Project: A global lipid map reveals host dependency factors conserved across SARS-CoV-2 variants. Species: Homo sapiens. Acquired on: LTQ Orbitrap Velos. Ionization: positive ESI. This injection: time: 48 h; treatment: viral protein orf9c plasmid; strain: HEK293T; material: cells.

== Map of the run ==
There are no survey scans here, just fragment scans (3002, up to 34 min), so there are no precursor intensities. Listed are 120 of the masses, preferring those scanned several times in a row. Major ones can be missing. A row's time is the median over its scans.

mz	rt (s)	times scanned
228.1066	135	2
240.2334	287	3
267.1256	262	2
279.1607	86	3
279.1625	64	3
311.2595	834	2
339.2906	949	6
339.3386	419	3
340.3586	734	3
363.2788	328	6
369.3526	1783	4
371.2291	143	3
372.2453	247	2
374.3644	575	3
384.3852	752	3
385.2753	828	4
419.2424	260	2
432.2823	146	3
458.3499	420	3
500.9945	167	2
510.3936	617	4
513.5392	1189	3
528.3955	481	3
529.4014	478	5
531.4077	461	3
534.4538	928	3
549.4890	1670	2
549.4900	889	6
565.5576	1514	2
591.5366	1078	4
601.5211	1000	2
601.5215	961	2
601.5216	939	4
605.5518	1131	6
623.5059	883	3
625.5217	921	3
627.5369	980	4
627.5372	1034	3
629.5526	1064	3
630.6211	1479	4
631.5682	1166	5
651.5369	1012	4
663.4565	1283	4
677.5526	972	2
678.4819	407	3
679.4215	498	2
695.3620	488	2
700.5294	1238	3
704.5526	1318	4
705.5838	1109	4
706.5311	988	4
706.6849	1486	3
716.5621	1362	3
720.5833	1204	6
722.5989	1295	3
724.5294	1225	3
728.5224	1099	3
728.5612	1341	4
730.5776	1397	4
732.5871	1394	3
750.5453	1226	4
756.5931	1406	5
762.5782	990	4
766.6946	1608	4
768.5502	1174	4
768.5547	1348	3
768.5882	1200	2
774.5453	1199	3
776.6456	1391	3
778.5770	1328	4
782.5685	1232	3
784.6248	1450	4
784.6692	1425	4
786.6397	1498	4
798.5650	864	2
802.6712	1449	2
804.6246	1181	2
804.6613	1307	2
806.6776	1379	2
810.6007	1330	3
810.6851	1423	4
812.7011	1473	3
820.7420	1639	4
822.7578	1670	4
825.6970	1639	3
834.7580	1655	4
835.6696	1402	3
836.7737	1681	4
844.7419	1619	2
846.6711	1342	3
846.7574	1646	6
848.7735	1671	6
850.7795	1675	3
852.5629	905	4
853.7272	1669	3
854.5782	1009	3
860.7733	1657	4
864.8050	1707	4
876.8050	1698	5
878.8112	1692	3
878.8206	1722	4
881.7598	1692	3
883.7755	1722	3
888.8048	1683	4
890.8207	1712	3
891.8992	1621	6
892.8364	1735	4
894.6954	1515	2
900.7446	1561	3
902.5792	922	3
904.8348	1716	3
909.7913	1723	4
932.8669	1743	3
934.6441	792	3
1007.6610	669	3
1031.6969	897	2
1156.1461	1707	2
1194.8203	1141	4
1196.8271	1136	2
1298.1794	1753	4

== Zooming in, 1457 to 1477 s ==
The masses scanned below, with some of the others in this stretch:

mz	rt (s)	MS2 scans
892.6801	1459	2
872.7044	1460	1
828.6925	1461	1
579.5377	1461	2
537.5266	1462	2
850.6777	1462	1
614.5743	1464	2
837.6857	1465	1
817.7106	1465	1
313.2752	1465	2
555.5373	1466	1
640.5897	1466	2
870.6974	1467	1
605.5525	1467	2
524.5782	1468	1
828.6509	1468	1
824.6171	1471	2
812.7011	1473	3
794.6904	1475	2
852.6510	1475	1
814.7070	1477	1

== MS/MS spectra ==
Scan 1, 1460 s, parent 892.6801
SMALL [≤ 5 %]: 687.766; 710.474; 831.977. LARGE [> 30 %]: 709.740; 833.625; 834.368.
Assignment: Ion formula C50H96NNaO8P+; adduct and structure open. A better scan would help confirm this.

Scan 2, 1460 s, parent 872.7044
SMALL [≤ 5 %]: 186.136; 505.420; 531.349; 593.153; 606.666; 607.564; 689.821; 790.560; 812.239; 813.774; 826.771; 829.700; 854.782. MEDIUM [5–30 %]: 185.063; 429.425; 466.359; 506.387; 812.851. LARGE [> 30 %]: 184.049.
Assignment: A weak lead: PC 42:2, C50H96NO8P, [M+H]+. The selected precursor is its M+2 isotope peak. Confidence 0.63.

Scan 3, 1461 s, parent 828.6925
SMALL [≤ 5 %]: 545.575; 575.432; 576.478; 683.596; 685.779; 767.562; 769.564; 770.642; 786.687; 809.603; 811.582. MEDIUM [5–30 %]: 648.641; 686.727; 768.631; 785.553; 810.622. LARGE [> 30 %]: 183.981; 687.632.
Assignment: Ion formula probably C48H94NO9+. A better scan would help confirm this.

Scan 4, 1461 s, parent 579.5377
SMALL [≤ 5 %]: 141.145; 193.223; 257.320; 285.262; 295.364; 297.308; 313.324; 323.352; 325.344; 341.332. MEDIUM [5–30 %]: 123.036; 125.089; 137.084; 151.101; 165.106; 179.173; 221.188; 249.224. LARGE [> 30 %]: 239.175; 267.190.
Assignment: Ion formula C37H71O4+; adduct and structure open. A better scan would help confirm this. Some main peaks are unassigned, so the spectrum may be mixed.

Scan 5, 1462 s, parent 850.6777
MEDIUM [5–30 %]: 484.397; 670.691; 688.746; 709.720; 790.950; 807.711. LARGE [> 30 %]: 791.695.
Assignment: Ion formula probably C48H93NNaO9+. Another ion of the same compound would help confirm this.

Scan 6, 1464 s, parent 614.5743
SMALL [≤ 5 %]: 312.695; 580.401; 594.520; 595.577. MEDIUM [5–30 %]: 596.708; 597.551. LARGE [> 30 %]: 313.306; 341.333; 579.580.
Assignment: Ion formula probably C37H76NO5+. A better scan would help confirm this. Some main peaks are unassigned, so the spectrum may be mixed.

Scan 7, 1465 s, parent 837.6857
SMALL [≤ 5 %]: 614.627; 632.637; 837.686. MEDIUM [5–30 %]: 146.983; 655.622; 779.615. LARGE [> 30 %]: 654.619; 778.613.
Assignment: Likely the lipid SM 42:1;O2 (C47H95N2O6P, [M+Na]+). Confidence 0.82.
Peak assignments:
- 146.983: C2H5NaO4P+
- 778.613: C44H86NNaO6P+ (loss of C3H9N)
- 837.686: C47H95N2NaO6P+ precursor

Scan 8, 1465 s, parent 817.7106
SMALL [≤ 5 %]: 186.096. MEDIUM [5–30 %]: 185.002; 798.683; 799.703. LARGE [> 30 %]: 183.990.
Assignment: Ion formula probably C47H96N2O6P+. The selected precursor is its M+2 isotope peak.

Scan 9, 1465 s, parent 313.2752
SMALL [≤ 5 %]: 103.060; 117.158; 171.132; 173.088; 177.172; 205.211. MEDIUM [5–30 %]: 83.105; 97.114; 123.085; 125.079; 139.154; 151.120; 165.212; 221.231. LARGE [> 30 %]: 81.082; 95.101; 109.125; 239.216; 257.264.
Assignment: Ion formula probably C19H37O3+. A better scan would help confirm this. Some main peaks are unassigned, so the spectrum may be mixed.

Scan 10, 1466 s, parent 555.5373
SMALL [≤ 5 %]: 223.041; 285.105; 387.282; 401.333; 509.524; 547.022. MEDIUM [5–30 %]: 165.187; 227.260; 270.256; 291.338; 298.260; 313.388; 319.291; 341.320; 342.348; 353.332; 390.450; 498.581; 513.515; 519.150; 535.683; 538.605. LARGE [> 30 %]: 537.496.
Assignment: Ion formula probably C35H71O4+. Another ion of the same compound would help confirm this. Some main peaks are unassigned, so the spectrum may be mixed.

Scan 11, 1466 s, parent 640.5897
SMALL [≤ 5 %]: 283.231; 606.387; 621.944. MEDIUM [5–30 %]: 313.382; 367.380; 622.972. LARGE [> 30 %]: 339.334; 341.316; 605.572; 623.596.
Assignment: Ion formula probably C39H78NO5+. A better scan would help confirm this. Some main peaks are unassigned, so the spectrum may be mixed.

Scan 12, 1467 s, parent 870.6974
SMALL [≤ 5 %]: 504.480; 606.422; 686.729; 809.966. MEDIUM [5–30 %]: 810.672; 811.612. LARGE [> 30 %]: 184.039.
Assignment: Likely the lipid PC 42:2 (C50H96NO8P, [M+H]+). Confidence 0.74.
Peak assignments:
- 184.039: C11H6NO2+

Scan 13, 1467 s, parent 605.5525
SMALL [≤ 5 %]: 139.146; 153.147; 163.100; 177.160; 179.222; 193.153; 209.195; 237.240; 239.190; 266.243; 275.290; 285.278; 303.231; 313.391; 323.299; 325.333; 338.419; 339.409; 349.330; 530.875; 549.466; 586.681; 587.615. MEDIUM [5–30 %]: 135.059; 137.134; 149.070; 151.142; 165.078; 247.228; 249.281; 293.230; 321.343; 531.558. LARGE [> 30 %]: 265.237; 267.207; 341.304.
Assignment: Ion formula probably C39H73O4+. Some main peaks are unassigned, so the spectrum may be mixed.

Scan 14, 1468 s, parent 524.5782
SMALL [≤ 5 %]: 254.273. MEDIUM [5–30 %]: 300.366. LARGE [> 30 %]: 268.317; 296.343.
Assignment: Ion formula probably C35H74NO+.

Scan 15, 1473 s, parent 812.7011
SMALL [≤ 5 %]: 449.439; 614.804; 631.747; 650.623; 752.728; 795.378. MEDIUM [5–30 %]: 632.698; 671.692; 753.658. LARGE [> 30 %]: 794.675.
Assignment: Ion formula probably C48H94NO8+. A better scan would help confirm this. Some main peaks are unassigned, so the spectrum may be mixed.

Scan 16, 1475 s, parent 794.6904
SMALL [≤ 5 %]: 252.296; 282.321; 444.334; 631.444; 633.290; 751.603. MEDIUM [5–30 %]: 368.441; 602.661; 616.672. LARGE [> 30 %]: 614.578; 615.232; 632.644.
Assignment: Ion formula probably C48H92NO7+.

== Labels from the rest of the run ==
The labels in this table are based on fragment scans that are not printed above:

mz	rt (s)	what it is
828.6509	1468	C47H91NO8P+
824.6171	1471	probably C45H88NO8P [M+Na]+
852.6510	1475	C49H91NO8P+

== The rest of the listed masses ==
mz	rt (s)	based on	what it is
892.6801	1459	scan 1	probably C50H96NNaO8P+
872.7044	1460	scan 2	perhaps an isotope peak of C50H97NO8P+
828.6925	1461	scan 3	tentatively C48H94NO9+
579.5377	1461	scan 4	probably C37H71O4+ (the spectrum may be mixed)
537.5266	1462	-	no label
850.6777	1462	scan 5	tentatively C48H93NNaO9+
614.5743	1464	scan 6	tentatively C37H76NO5+ (the spectrum may be mixed)
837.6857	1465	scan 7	likely SM 42:1;O2, C47H95N2O6P [M+Na]+
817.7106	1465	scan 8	perhaps an isotope peak of C47H96N2O6P+
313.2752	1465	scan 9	tentatively C19H37O3+ (the spectrum may be mixed)
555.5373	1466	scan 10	tentatively C35H71O4+ (the spectrum may be mixed)
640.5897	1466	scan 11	tentatively C39H78NO5+ (the spectrum may be mixed)
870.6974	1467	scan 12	likely PC 42:2, C50H96NO8P [M+H]+
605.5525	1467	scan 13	tentatively C39H73O4+ (the spectrum may be mixed)
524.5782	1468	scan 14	tentatively C35H74NO+
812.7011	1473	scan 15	tentatively C48H94NO8+ (the spectrum may be mixed)
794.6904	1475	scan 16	tentatively C48H92NO7+
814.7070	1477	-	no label